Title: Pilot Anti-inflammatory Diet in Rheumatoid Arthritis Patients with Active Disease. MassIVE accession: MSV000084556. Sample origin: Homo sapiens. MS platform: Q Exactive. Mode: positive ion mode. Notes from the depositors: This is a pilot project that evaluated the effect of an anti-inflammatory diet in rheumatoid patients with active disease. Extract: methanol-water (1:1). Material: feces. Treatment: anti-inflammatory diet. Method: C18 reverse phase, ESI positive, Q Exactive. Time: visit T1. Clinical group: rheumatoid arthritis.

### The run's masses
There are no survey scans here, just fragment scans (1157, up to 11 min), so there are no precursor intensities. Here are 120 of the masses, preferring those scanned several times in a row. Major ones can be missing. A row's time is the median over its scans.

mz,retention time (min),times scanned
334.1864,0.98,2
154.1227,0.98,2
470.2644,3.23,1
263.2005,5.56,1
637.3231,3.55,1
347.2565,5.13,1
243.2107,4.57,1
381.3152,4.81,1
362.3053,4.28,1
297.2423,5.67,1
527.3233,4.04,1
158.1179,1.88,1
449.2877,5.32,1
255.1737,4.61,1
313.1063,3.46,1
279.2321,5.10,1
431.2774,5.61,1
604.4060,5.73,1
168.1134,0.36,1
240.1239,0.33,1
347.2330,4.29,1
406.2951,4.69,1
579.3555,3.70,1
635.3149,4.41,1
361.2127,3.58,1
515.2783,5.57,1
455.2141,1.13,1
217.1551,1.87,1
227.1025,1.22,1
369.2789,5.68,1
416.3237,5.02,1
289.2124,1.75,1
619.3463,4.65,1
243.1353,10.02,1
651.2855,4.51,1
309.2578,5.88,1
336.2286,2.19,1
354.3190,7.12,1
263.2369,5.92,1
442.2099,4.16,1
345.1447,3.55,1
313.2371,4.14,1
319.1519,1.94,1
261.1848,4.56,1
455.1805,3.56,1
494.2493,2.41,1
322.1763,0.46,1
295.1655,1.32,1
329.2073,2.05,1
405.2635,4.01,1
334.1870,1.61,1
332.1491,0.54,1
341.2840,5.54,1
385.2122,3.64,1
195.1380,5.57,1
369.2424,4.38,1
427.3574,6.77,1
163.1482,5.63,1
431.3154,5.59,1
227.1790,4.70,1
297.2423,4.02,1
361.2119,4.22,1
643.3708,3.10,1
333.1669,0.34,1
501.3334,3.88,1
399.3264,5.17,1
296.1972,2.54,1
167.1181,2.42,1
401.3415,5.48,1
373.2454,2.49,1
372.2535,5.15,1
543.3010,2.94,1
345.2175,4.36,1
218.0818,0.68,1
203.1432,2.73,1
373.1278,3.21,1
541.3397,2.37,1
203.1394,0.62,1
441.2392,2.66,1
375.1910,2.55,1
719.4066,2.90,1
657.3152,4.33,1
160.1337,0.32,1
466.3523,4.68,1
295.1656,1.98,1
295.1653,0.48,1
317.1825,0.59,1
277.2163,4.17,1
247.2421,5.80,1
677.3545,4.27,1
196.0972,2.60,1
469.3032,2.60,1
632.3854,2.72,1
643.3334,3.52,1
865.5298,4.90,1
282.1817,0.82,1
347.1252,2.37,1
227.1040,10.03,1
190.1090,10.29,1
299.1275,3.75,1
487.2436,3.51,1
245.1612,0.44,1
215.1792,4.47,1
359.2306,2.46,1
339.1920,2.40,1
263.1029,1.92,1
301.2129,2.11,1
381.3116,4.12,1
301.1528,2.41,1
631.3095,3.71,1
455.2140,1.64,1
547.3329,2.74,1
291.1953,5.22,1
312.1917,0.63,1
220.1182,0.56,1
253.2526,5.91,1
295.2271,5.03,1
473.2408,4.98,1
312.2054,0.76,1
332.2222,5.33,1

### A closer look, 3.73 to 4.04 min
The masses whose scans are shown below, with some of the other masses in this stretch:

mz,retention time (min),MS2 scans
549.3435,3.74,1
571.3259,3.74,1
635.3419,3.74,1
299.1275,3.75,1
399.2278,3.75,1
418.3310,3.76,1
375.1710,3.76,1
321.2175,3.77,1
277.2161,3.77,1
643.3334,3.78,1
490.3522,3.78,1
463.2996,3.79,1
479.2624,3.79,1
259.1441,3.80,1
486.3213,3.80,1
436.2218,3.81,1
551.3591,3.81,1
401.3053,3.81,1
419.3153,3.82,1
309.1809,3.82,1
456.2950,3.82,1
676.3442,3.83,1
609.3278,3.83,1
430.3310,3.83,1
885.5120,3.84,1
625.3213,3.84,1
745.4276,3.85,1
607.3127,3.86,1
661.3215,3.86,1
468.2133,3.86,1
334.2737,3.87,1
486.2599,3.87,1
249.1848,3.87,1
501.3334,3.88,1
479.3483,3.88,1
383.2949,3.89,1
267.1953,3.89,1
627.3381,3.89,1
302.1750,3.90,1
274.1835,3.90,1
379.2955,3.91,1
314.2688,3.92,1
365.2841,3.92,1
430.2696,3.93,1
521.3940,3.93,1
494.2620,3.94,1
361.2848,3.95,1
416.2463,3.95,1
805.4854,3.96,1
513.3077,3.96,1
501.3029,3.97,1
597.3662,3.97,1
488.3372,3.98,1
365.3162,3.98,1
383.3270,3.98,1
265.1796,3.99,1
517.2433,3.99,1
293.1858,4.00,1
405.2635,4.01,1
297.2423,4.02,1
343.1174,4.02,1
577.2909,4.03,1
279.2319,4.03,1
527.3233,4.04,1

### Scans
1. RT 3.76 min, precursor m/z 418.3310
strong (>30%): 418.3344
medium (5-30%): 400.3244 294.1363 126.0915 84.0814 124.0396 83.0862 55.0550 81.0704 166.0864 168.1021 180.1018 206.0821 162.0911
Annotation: Tentative composition C26H44NO3+. (p = 0.55).
Annotated peaks: 55.0550 C4H7+; 81.0704 C6H9+; 83.0862 C6H11+; 84.0814 C5H10N+; 124.0396 C6H6NO2+; 126.0915 C7H12NO+; 162.0911 C10H12NO+; 166.0864 C9H12NO2+; 168.1021 C9H14NO2+; 180.1018 C10H14NO2+; 206.0821 C11H12NO3+; 418.3344 precursor

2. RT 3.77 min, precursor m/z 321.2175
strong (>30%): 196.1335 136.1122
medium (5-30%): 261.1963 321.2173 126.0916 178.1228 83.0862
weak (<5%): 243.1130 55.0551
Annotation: Tentative composition C18H29N2O3+. (p = 0.81).
Annotated peaks: 83.0862 C6H11+; 126.0916 C7H12NO+ loss of C11H17NO2; 136.1122 C9H14N+ loss of C9H15NO3; 178.1228 C11H16NO+ loss of C7H13NO2; 196.1335 C11H18NO2+ loss of C7H11NO; 261.1963 C16H25N2O+ loss of C2H4O2; 321.2173 precursor

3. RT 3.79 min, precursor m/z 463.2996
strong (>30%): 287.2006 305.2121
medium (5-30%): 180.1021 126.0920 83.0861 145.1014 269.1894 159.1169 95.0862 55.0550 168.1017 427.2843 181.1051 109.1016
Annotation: Ranked ion formulas (unconfirmed): C26H43N2O3S+, score 0.56. If right, neutral C26H42N2O3S, [M+H]+. If C26H43N2O3S+: fragments: 305.2121 C19H29O3+, 287.2006 C19H27O2+, 269.1894 C19H25O+, 180.1021 C10H14NO2+, 168.1017 C9H14NO2+, 159.1169 C12H15+, 145.1014 C11H13+, 126.0920 C7H12NO+, 109.1016 C8H13+, 95.0862 C7H11+, 83.0861 C6H11+, 55.0550 C4H7+.

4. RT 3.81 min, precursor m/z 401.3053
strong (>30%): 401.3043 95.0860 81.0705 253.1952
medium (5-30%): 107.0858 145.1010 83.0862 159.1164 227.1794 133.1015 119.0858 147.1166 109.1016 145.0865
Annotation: Composition C26H41O3+; not identified further. (p = 1.00). Likely class: Steroids and steroid derivatives.
Annotated peaks: 81.0705 C6H9+; 83.0862 C6H11+; 95.0860 C7H11+; 107.0858 C8H11+; 109.1016 C8H13+; 119.0858 C9H11+; 133.1015 C10H13+; 145.0865 C7H13O3+; 145.1010 C11H13+; 147.1166 C11H15+; 159.1164 C12H15+; 227.1794 C17H23+ loss of C9H18O3; 253.1952 C19H25+ loss of C7H16O3; 401.3043 precursor
Candidates, with the chance of each: 18% Inecalcitol, CC(CC#CC(C)(C)O)C1CCC2C(=CC=C3CC(O)CC(O)C3)CCCC21C as [M+H]+; 5% Dihomocholic acid, CC(CCCCC(=O)O)C1CCC2C3C(O)CC4CC(O)CCC4(C)C3CC(O)C12C as [M+H-2H2O]+; 3% Dihomoavicholic acid, CC(CCCCC(=O)O)C1C(O)CC2C3C(O)CC4CC(O)CCC4(C)C3CCC21C as [M+H-2H2O]+; 74% something else

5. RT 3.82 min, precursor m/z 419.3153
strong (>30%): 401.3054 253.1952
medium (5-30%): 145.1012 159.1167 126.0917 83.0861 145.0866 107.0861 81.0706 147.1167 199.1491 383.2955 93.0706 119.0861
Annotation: Composition C26H43O4+; not identified further. (p = 1.00). Likely class: Steroids and steroid derivatives.
Annotated peaks: 81.0706 C6H9+; 83.0861 C6H11+; 93.0706 C7H9+; 107.0861 C8H11+; 119.0861 C9H11+; 145.0866 C7H13O3+; 145.1012 C11H13+; 147.1167 C11H15+; 159.1167 C12H15+; 199.1491 C15H19+; 383.2955 C26H39O2+ loss of 2 H2O; 401.3054 C26H41O3+ loss of H2O
Candidates for C26H46O6 [M+H-2H2O]+, with the chance of each: 11% 27-Norcholestanehexol, CC(CCC(O)C(O)CO)C1CCC2C3C(O)CC4CC(O)CCC4(C)C3CC(O)C12C; 89% something else

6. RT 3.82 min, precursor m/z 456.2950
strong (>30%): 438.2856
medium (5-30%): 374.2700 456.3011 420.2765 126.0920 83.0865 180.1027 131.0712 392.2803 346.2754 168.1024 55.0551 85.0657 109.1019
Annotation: Tentative composition C24H42NO7+. (p = 0.55).
Annotated peaks: 55.0551 C4H7+; 83.0865 C6H11+; 85.0657 C5H9O+; 109.1019 C8H13+; 126.0920 C7H12NO+; 131.0712 C6H11O3+; 168.1024 C9H14NO2+; 180.1027 C10H14NO2+; 346.2754 C22H36NO2+ loss of C2H6O5; 374.2700 C23H36NO3+; 392.2803 C23H38NO4+ loss of CH2O2 + H2O; 420.2765 C24H38NO5+ loss of 2 H2O; 438.2856 C24H40NO6+ loss of H2O; 456.3011 precursor

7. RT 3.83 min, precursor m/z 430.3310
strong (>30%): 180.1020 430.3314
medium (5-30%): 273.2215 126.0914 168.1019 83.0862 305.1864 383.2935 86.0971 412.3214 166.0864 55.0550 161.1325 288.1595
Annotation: Composition C27H44NO3+; not identified further. This scan alone may not settle the call. (p = 0.91).
Annotated peaks: 55.0550 C4H7+; 83.0862 C6H11+; 86.0971 C5H12N+; 126.0914 C7H12NO+; 161.1325 C12H17+; 166.0864 C9H12NO2+; 168.1019 C9H14NO2+; 180.1020 C10H14NO2+; 273.2215 C19H29O+ loss of C8H15NO2; 288.1595 C17H22NO3+ loss of C10H22; 412.3214 C27H42NO2+ loss of H2O; 430.3314 precursor

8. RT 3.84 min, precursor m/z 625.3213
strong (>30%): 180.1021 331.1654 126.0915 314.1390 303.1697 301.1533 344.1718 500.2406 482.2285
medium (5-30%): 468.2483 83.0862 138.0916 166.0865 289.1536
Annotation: Tentative composition C33H45N4O8+. This ion alone may not settle the call. (p = 0.54).
Annotated peaks: 83.0862 C6H11+; 126.0915 C7H12NO+; 138.0916 C8H12NO+; 166.0865 C9H12NO2+; 180.1021 C10H14NO2+; 301.1533 C14H23NO6+•; 303.1697 C17H23N2O3+; 314.1390 C18H20NO4+; 331.1654 C18H23N2O4+; 344.1718 C16H26NO7+; 482.2285 C26H32N3O6+ loss of C7H13NO2; 500.2406 C26H34N3O7+ loss of C7H11NO

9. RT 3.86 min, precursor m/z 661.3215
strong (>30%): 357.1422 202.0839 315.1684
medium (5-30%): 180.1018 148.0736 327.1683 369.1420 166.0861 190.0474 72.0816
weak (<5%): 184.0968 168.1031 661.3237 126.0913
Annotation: Likely formula C34H46N4O8 ([M+Na]+, ion C34H46N4NaO8+). (p = 0.77). Likely class: Tetrapyrroles and derivatives.
Annotated peaks: 72.0816 C4H10N+; 126.0913 C7H12NO+; 148.0736 C7H11NNaO+; 166.0861 C9H12NO2+; 168.1031 C9H14NO2+; 180.1018 C10H14NO2+; 184.0968 C9H14NO3+; 190.0474 C8H9NNaO3+; 202.0839 C10H13NNaO2+; 661.3237 precursor

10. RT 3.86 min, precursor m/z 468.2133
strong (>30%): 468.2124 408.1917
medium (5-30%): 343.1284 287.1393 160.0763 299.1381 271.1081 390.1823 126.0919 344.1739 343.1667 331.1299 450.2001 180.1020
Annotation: Likely formula C25H29N3O6 ([M+H]+, ion C25H30N3O6+). (p = 0.83).
Annotated peaks: 126.0919 C7H12NO+; 160.0763 C10H10NO+; 180.1020 C10H14NO2+; 271.1081 C15H15N2O3+ loss of C10H15NO3; 287.1393 C16H19N2O3+ loss of C9H11NO3; 299.1381 C14H21NO6+•; 331.1299 C17H19N2O5+ loss of C8H11NO; 343.1284 C18H19N2O5+ loss of C7H11NO; 343.1667 C19H23N2O4+ loss of C6H7NO2; 344.1739 C19H24N2O4+•; 390.1823 C23H24N3O3+ loss of C2H6O3; 408.1917 C23H26N3O4+ loss of C2H4O2; 468.2124 precursor

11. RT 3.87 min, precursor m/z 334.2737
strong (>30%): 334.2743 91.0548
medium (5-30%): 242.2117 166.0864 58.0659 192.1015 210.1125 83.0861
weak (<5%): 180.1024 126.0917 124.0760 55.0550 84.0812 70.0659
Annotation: Likely formula C21H36NO2 ([M]+, ion C21H36NO2+). (p = 0.93). Likely class: Benzene and substituted derivatives.
Annotated peaks: 55.0550 C4H7+; 58.0659 C3H8N+; 70.0659 C4H8N+; 83.0861 C6H11+; 84.0812 C5H10N+; 91.0548 C7H7+; 124.0760 C7H10NO+; 126.0917 C7H12NO+; 166.0864 C9H12NO2+ loss of C12H24; 180.1024 C10H14NO2+ loss of C11H22; 192.1015 C11H14NO2+ loss of C10H22; 242.2117 C14H28NO2+ loss of C7H8; 334.2743 precursor
Candidates for C21H36NO2 [M]+, with the chance of each: 18% C[N+](C)(CCCCCCCCCCCC(=O)O)Cc1ccccc1 (in silico); 82% something else

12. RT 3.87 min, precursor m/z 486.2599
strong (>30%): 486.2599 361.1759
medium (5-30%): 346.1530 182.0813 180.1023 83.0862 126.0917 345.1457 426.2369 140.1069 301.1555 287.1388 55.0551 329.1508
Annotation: Likely formula C26H35N3O6 ([M+H]+, ion C26H36N3O6+). (p = 0.73).
Annotated peaks: 55.0551 C4H7+; 83.0862 C6H11+; 126.0917 C7H12NO+; 140.1069 C8H14NO+; 180.1023 C10H14NO2+; 182.0813 C9H12NO3+; 287.1388 C16H19N2O3+ loss of C10H17NO3; 301.1555 C17H21N2O3+ loss of C9H15NO3; 329.1508 C18H21N2O4+ loss of C8H15NO2; 345.1457 C18H21N2O5+ loss of C8H15NO; 346.1530 C18H22N2O5+•; 361.1759 C19H25N2O5+ loss of C7H11NO; 486.2599 precursor

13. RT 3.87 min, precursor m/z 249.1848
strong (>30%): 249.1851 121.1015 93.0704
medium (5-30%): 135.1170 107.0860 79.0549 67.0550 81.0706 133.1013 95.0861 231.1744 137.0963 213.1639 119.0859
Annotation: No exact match. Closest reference: FA 18:3;O ([M+H-H2O]+ 277.2162), shifted by -28.0313 (-C2H4). Ion formula C16H25O2+. Treat the relationship as a lead only.
Annotated peaks: 67.0550 C5H7+ loss of C11H18O2; 79.0549 C6H7+ loss of C10H18O2; 81.0706 C6H9+ loss of C10H16O2; 93.0704 C7H9+ loss of C9H16O2; 95.0861 C7H11+ loss of C9H14O2; 107.0860 C8H11+ loss of C8H14O2; 119.0859 C9H11+ loss of C7H14O2; 121.1015 C9H13+ loss of C7H12O2; 133.1013 C10H13+ loss of C6H12O2; 135.1170 C10H15+ loss of C6H10O2; 137.0963 C9H13O+ loss of C7H12O; 213.1639 C16H21+ loss of 2 H2O; 231.1744 C16H23O+ loss of H2O; 249.1851 precursor

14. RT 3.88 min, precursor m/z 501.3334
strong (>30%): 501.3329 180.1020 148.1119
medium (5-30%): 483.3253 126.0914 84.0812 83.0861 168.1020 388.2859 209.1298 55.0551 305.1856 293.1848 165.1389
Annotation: Tentative composition C29H45N2O5+. (p = 0.55).
Annotated peaks: 55.0551 C4H7+; 83.0861 C6H11+; 84.0812 C5H10N+; 126.0914 C7H12NO+; 148.1119 C10H14N+; 165.1389 C10H17N2+; 168.1020 C9H14NO2+; 180.1020 C10H14NO2+; 209.1298 C11H17N2O2+; 305.1856 C17H25N2O3+ loss of C12H20O2; 388.2859 C24H38NO3+ loss of C5H7NO2; 501.3329 precursor

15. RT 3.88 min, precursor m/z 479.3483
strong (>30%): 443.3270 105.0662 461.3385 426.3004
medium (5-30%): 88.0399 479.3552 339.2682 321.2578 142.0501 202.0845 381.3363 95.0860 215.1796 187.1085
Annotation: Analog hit: Asn-UDCA | CC(CCC(=O)NC(CC(N)=O)C(=O)O)C1CCC2C3C(O)CC4CC(O)CCC4(C)C3CCC12C | [M+H]+ | delta -27.9949 | -CO. Likely C27H46N2O5, observed as [M+H]+. The scaffold is a hypothesis.
Annotated peaks: 88.0399 C3H6NO2+; 95.0860 C7H11+; 105.0662 C3H9N2O2+; 187.1085 C8H15N2O3+; 215.1796 C16H23+; 321.2578 C24H33+; 339.2682 C24H35O+; 426.3004 C27H40NO3+ loss of 2 H2O + NH3; 443.3270 C27H43N2O3+ loss of 2 H2O; 461.3385 C27H45N2O4+ loss of H2O

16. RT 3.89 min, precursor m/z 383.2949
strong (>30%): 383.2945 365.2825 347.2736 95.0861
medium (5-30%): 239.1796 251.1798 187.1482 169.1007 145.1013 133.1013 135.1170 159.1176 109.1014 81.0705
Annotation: Composition C26H39O2+; not identified further. (p = 0.99).
Annotated peaks: 81.0705 C6H9+; 95.0861 C7H11+; 109.1014 C8H13+; 133.1013 C10H13+; 135.1170 C10H15+; 145.1013 C11H13+; 159.1176 C12H15+; 169.1007 C13H13+; 187.1482 C14H19+ loss of C12H20O2; 239.1796 C18H23+ loss of C8H16O2; 251.1798 C19H23+ loss of C7H16O2; 347.2736 C26H35+ loss of 2 H2O; 383.2945 precursor
Candidates, with the chance of each: 11% CC(=O)CCCC(C)C1CCC2C3=CC=C4CC(O)CC(O)C4(C)C3CCC21C as [M+H-H2O]+; 3% CC(C=CC(C)C1CC(O)C2=C3CC(O)C4CC(O)CCC4(C)C3CCC21C)CO as [M+H-2H2O]+; 86% something else

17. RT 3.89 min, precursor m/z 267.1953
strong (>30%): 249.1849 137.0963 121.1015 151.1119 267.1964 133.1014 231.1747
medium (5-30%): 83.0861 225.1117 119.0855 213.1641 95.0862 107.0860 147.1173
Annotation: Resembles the [M+H-2H2O]+ spectrum of FA 18:2;O3 (m/z 293.2111); the precursor differs by -C2H2. That gives C16H27O3+. The formula is firmer than the structure.
Annotated peaks: 83.0861 C6H11+ loss of C10H16O3; 95.0862 C7H11+ loss of C9H16O3; 107.0860 C8H11+ loss of C8H16O3; 119.0855 C9H11+ loss of C7H16O3; 121.1015 C9H13+ loss of C7H14O3; 133.1014 C10H13+ loss of C6H14O3; 137.0963 C9H13O+ loss of C7H14O2; 147.1173 C11H15+ loss of C5H12O3; 151.1119 C10H15O+ loss of C6H12O2; 213.1641 C16H21+ loss of 3 H2O; 231.1747 C16H23O+ loss of 2 H2O; 249.1849 C16H25O2+ loss of H2O; 267.1964 precursor

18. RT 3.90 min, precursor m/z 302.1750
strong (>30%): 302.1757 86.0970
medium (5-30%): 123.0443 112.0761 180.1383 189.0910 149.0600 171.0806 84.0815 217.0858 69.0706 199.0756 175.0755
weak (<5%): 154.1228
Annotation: Likely formula C18H23NO3 ([M+H]+, ion C18H24NO3+). (p = 0.93).
Annotated peaks: 69.0706 C5H9+; 84.0815 C5H10N+; 86.0970 C5H12N+; 112.0761 C6H10NO+ loss of C12H14O2; 123.0443 C7H7O2+ loss of C11H17NO; 149.0600 C9H9O2+ loss of C9H15NO; 154.1228 C9H16NO+ loss of C9H8O2; 171.0806 C12H11O+ loss of C6H13NO2; 175.0755 C11H11O2+ loss of C7H13NO; 180.1383 C11H18NO+ loss of C7H6O2; 189.0910 C12H13O2+ loss of C6H11NO; 199.0756 C13H11O2+ loss of C5H13NO; 217.0858 C13H13O3+ loss of C5H11N; 302.1757 precursor
Candidates for C18H23NO3 [M+H]+, with the chance of each: 22% O=C(C=CC=CCCc1ccc(O)c(O)c1)N1CCCCC1 (in silico); 78% something else

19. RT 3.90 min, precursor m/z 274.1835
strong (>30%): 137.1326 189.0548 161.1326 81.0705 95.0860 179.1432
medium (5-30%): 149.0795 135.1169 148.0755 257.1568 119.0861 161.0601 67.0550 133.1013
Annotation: Tentative composition C14H28NO2S+. (p = 0.78).
Annotated peaks: 67.0550 C5H7+; 81.0705 C6H9+ loss of C8H19NO2S; 95.0860 C7H11+ loss of C7H17NO2S; 119.0861 C9H11+; 133.1013 C10H13+; 135.1169 C10H15+; 137.1326 C10H17+ loss of C4H11NO2S; 161.1326 C12H17+; 179.1432 C12H19O+; 257.1568 C14H25O2S+ loss of NH3

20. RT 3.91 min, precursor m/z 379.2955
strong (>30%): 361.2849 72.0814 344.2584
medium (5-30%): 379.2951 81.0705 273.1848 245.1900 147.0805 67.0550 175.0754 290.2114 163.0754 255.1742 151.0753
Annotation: Likely formula C22H38N2O3 ([M+H]+, ion C22H39N2O3+). (p = 0.88).
Annotated peaks: 67.0550 C5H7+; 72.0814 C4H10N+; 81.0705 C6H9+; 147.0805 C10H11O+; 151.0753 C9H11O2+; 163.0754 C10H11O2+; 175.0754 C11H11O2+; 245.1900 C17H25O+ loss of C5H14N2O2; 290.2114 C18H28NO2+ loss of C4H11NO; 344.2584 C22H34NO2+ loss of H2O + NH3; 361.2849 C22H37N2O2+ loss of H2O; 379.2951 precursor

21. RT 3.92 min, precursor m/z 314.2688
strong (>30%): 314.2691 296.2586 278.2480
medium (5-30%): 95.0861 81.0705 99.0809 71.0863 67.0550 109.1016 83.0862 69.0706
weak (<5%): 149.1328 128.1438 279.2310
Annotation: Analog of FA 18:2;O; mass difference +17.0265, +H3N. That gives C18H36NO3+. The link is tentative.
Annotated peaks: 81.0705 C6H9+; 83.0862 C6H11+; 95.0861 C7H11+; 99.0809 C6H11O+; 109.1016 C8H13+; 149.1328 C11H17+; 278.2480 C18H32NO+ loss of 2 H2O; 296.2586 C18H34NO2+ loss of H2O; 314.2691 precursor

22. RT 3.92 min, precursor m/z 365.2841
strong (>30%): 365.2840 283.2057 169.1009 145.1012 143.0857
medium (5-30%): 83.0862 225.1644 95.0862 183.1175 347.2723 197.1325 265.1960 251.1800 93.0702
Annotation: Composition C26H37O+; not identified further. (p = 0.99).
Annotated peaks: 83.0862 C6H11+; 93.0702 C7H9+; 95.0862 C7H11+; 143.0857 C11H11+; 145.1012 C11H13+; 169.1009 C13H13+ loss of C13H24O; 183.1175 C14H15+ loss of C12H22O; 197.1325 C15H17+ loss of C11H20O; 225.1644 C17H21+ loss of C9H16O; 251.1800 C19H23+ loss of C7H14O; 265.1960 C20H25+ loss of C6H12O; 283.2057 C20H27O+ loss of C6H10; 365.2840 precursor

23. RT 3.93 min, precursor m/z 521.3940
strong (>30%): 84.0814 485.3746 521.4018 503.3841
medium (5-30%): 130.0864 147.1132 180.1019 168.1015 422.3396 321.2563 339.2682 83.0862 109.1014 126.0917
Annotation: Likely formula C30H52N2O5 ([M+H]+, ion C30H53N2O5+). (p = 0.92).
Annotated peaks: 83.0862 C6H11+; 84.0814 C5H10N+; 109.1014 C8H13+; 126.0917 C7H12NO+; 130.0864 C6H12NO2+; 147.1132 C6H15N2O2+; 168.1015 C9H14NO2+; 180.1019 C10H14NO2+; 422.3396 C26H46O4+•; 485.3746 C30H49N2O3+ loss of 2 H2O; 503.3841 C30H51N2O4+ loss of H2O; 521.4018 precursor
Candidates for C30H52N2O5 [M+H]+, with the chance of each: 5% Lys-CDCA, CC(CCC(=O)NC(CCCCN)C(=O)O)C1CCC2C3C(O)CC4CC(O)CCC4(C)C3CCC12C; 4% CC(CCC(=O)NCCCCC(N)C(=O)O)C1CCC2C3C(O)CC4CC(O)CCC4(C)C3CCC12C (in silico); 4% CC(CCC(=O)NCCCCC(N)C(=O)O)C1CCC2C3CCC4CC(O)CCC4(C)C3CC(O)C12C; 4% CC(CCC(=O)NCCCCC(N)C(=O)O)C1CCC2C3CC(O)C4CC(O)CCC4(C)C3CCC12C (in silico); 83% something else

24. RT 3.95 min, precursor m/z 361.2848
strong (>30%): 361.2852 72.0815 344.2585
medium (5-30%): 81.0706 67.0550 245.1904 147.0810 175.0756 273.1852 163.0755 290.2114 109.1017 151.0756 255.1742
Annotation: Appears at about the same time as scan 20, and the two masses fit one molecule, C22H38N2O3, as [M+H]+ there and [M+H-H2O]+ here. So this ion is probably C22H37N2O2+.
Annotated peaks: 67.0550 C5H7+; 72.0815 C4H10N+; 81.0706 C6H9+; 109.1017 C8H13+; 147.0810 C10H11O+; 151.0756 C9H11O2+; 163.0755 C10H11O2+ loss of C12H26N2; 175.0756 C11H11O2+ loss of C11H26N2; 245.1904 C17H25O+ loss of C5H12N2O; 273.1852 C18H25O2+ loss of C4H12N2; 290.2114 C18H28NO2+ loss of C4H9N; 344.2585 C22H34NO2+ loss of NH3; 361.2852 precursor

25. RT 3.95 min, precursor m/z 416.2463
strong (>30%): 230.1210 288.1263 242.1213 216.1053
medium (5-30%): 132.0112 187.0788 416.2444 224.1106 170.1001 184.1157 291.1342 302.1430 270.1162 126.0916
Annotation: Tentative composition C21H38NO5S+. The call may need more than this one scan. (p = 0.51).
Annotated peaks: 126.0916 C7H12NO+; 132.0112 C4H6NO2S+; 170.1001 C9H16NS+; 184.1157 C10H18NS+; 187.0788 C9H15O2S+; 216.1053 C10H18NO2S+; 224.1106 C12H18NOS+ loss of C9H20O4; 230.1210 C11H20NO2S+ loss of C10H18O3; 242.1213 C12H20NO2S+ loss of C9H18O3; 270.1162 C13H20NO3S+ loss of C8H18O2; 288.1263 C13H22NO4S+ loss of C8H16O; 302.1430 C14H24NO4S+ loss of C7H14O; 416.2444 precursor

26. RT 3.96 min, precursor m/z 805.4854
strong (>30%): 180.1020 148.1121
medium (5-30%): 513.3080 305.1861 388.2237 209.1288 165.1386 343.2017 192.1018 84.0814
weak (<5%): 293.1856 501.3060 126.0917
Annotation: Small ions: 165.1386 C10H17N2+, 148.1121 C10H14N+, 84.0814 C5H10N+.

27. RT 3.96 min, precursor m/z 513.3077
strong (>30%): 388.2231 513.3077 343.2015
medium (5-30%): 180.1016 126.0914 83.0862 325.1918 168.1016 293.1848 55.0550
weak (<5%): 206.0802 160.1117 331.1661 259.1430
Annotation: Composition C28H41N4O5+; not identified further. (p = 0.91).
Annotated peaks: 55.0550 C4H7+; 83.0862 C6H11+; 126.0914 C7H12NO+; 160.1117 C11H14N+; 168.1016 C9H14NO2+; 180.1016 C10H14NO2+; 325.1918 C20H25N2O2+ loss of C8H16N2O3; 343.2015 C20H27N2O3+ loss of C8H14N2O2; 388.2231 C21H30N3O4+ loss of C7H11NO; 513.3077 precursor

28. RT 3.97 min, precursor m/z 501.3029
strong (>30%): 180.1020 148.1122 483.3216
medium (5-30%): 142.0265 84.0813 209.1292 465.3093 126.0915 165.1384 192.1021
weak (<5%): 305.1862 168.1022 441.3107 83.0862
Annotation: Small ions: 165.1384 C10H17N2+, 148.1122 C10H14N+, 126.0915 C7H12NO+, 84.0813 C5H10N+.

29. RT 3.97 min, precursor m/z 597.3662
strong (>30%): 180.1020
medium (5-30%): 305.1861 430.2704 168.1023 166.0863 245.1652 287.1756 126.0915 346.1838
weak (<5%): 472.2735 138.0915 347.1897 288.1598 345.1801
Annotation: [M+H]+ of C33H48N4O6; best candidate, uncertain: Stercobilinogen, CCC1C(=O)NC(Cc2[nH]c(Cc3[nH]c(CC4NC(=O)C(C)C4CC)c(C)c3CCC(=O)O)c(CCC(=O)O)c2C)C1C. (p = 0.59).
Annotated peaks: 126.0915 C7H12NO+; 138.0915 C8H12NO+; 166.0863 C9H12NO2+; 168.1023 C9H14NO2+; 180.1020 C10H14NO2+; 245.1652 C15H21N2O+; 287.1756 C17H23N2O2+; 305.1861 C17H25N2O3+; 430.2704 C24H36N3O4+ loss of C9H13NO2
Candidates for C33H48N4O6 [M+H]+, with the chance of each: 59% Stercobilinogen, CCC1C(=O)NC(Cc2[nH]c(Cc3[nH]c(CC4NC(=O)C(C)C4CC)c(C)c3CCC(=O)O)c(CCC(=O)O)c2C)C1C; 41% something else

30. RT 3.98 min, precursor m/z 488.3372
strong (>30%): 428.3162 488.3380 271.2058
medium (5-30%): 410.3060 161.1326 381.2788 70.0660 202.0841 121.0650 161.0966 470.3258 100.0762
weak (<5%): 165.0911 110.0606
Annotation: Composition C29H46NO5+; not identified further. (p = 1.00).
Annotated peaks: 70.0660 C4H8N+; 100.0762 C5H10NO+; 121.0650 C8H9O+; 161.0966 C11H13O+; 161.1326 C12H17+; 165.0911 C10H13O2+; 271.2058 C19H27O+; 381.2788 C26H37O2+ loss of C3H9NO3; 410.3060 C27H40NO2+ loss of C2H6O3; 428.3162 C27H42NO3+ loss of C2H4O2; 470.3258 C29H44NO4+ loss of H2O; 488.3380 precursor

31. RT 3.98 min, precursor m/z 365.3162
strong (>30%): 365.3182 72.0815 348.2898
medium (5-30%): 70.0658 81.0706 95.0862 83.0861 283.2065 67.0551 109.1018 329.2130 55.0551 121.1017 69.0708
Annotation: Composition C22H41N2O2+; not identified further. (p = 0.99).
Annotated peaks: 55.0551 C4H7+; 67.0551 C5H7+; 69.0708 C5H9+; 70.0658 C4H8N+; 72.0815 C4H10N+; 81.0706 C6H9+; 83.0861 C6H11+; 95.0862 C7H11+; 109.1018 C8H13+; 121.1017 C9H13+; 348.2898 C22H38NO2+ loss of NH3; 365.3182 precursor

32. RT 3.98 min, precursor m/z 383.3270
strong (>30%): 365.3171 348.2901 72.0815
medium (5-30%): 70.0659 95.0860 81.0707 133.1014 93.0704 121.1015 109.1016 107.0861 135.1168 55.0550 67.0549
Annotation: Likely formula C22H42N2O3 ([M+H]+, ion C22H43N2O3+). (p = 0.97).
Annotated peaks: 55.0550 C4H7+; 67.0549 C5H7+; 70.0659 C4H8N+; 72.0815 C4H10N+; 81.0707 C6H9+; 93.0704 C7H9+; 95.0860 C7H11+; 107.0861 C8H11+; 109.1016 C8H13+; 121.1015 C9H13+; 133.1014 C10H13+; 135.1168 C10H15+; 348.2901 C22H38NO2+ loss of H2O + NH3; 365.3171 C22H41N2O2+ loss of H2O

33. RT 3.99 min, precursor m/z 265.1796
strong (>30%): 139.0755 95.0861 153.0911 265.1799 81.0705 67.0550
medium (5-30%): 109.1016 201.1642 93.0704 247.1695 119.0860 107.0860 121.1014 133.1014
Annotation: Composition C16H25O3+; not identified further. (p = 1.00).
Annotated peaks: 67.0550 C5H7+ loss of C11H18O3; 81.0705 C6H9+ loss of C10H16O3; 93.0704 C7H9+ loss of C9H16O3; 95.0861 C7H11+ loss of C9H14O3; 107.0860 C8H11+ loss of C8H14O3; 109.1016 C8H13+ loss of C8H12O3; 119.0860 C9H11+ loss of C7H14O3; 121.1014 C9H13+ loss of C7H12O3; 133.1014 C10H13+ loss of C6H12O3; 139.0755 C8H11O2+ loss of C8H14O; 153.0911 C9H13O2+ loss of C7H12O; 201.1642 C15H21+ loss of CH2O2 + H2O; 247.1695 C16H23O2+ loss of H2O; 265.1799 precursor

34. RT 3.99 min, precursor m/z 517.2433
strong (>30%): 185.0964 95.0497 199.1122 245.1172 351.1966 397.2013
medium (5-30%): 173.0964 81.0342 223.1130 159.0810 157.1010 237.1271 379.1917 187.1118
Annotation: Likely formula C28H36O9 ([M+H]+, ion C28H37O9+). (p = 0.79).
Annotated peaks: 81.0342 C5H5O+; 95.0497 C6H7O+; 157.1010 C12H13+; 159.0810 C11H11O+; 173.0964 C12H13O+; 185.0964 C13H13O+; 187.1118 C13H15O+; 199.1122 C14H15O+; 223.1130 C16H15O+; 237.1271 C17H17O+; 245.1172 C15H17O3+; 351.1966 C23H27O3+ loss of C5H10O6; 379.1917 C24H27O4+ loss of C4H10O5; 397.2013 C24H29O5+ loss of C4H8O4

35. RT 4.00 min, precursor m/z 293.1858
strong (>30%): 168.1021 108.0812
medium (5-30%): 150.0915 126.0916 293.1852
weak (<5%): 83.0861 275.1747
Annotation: Composition C16H25N2O3+; not identified further. (p = 0.98).
Annotated peaks: 83.0861 C6H11+; 108.0812 C7H10N+ loss of C9H15NO3; 126.0916 C7H12NO+ loss of C9H13NO2; 150.0915 C9H12NO+ loss of C7H13NO2; 168.1021 C9H14NO2+ loss of C7H11NO; 293.1852 precursor

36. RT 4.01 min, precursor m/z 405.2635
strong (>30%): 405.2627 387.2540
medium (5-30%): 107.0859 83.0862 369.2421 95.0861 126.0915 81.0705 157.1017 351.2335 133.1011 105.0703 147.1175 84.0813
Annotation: Losses from the precursor: H2O to 387.2540, 2 H2O to 369.2421, 3 H2O to 351.2335. Small ions: 157.1017 C12H13+, 147.1175 C11H15+, 133.1011 C10H13+, 107.0859 C8H11+, 105.0703 C8H9+, 95.0861 C7H11+, 84.0813 C5H10N+, 83.0862 C6H11+, 81.0705 C6H9+.

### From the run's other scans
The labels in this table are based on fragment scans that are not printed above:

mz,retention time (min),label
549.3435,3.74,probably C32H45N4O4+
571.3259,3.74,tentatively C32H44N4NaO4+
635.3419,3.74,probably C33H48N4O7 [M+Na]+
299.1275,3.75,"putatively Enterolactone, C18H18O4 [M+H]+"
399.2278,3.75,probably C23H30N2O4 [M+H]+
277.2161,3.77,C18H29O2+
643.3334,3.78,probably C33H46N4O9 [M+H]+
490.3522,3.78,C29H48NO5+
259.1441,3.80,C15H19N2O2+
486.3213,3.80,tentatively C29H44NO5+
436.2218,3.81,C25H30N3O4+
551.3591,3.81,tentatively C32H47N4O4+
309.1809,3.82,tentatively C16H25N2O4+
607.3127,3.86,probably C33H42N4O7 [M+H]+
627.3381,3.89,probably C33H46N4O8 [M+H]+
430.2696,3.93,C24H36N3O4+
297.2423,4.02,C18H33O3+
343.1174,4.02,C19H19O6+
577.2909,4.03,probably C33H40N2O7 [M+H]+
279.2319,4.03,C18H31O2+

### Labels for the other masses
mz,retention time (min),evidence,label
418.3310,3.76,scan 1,tentatively C26H44NO3+
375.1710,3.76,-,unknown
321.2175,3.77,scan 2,tentatively C18H29N2O3+
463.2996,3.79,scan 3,unknown
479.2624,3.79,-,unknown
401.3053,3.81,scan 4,C26H41O3+
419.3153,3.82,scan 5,C26H43O4+
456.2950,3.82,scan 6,tentatively C24H42NO7+
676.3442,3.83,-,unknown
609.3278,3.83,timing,probably [M+H-H2O]+ of the molecule that gives 627.3381 (C33H46N4O8)
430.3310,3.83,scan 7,probably C27H44NO3+
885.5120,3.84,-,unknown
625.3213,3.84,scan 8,tentatively C33H45N4O8+
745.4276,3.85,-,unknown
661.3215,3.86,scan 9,probably C34H46N4O8 [M+Na]+
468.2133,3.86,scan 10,probably C25H29N3O6 [M+H]+
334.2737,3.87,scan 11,probably C21H36NO2 [M]+
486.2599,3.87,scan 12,probably C26H35N3O6 [M+H]+
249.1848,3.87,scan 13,C16H25O2+
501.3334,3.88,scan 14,tentatively C29H45N2O5+
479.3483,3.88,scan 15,probably C27H46N2O5 [M+H]+
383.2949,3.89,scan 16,C26H39O2+
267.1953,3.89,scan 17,C16H27O3+
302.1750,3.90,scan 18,probably C18H23NO3 [M+H]+
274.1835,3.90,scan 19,tentatively C14H28NO2S+
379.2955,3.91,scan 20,probably C22H38N2O3 [M+H]+
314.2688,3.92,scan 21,C18H36NO3+
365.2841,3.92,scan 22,C26H37O+
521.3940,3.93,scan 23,probably C30H52N2O5 [M+H]+
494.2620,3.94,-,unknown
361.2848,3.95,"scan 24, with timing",probably [M+H-H2O]+ of the molecule that gives 379.2955 (C22H38N2O3)
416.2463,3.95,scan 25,tentatively C21H38NO5S+
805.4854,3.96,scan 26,unknown
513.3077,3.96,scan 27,C28H41N4O5+
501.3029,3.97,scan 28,unknown
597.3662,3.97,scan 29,"tentatively Stercobilinogen, C33H48N4O6 [M+H]+"
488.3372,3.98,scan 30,C29H46NO5+
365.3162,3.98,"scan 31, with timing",probably [M+H-H2O]+ of the molecule that gives 383.3270 (C22H42N2O3)
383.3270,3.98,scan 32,probably C22H42N2O3 [M+H]+
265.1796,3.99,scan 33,C16H25O3+
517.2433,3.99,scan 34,probably C28H36O9 [M+H]+
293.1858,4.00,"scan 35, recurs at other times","C16H25N2O3+ (perhaps background, or a peak's tail)"
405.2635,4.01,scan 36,unknown
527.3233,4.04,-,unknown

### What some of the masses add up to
- At 3.89 min, 2 masses probably come from one molecule, C33H46N4O8: 627.3381 [M+H]+ and 609.3278 [M+H-H2O]+.
- At 3.91 min, 2 masses probably come from one molecule, C22H38N2O3: 379.2955 [M+H]+ and 361.2848 [M+H-H2O]+.
- At 3.98 min, 2 masses probably come from one molecule, C22H42N2O3: 383.3270 [M+H]+ and 365.3162 [M+H-H2O]+.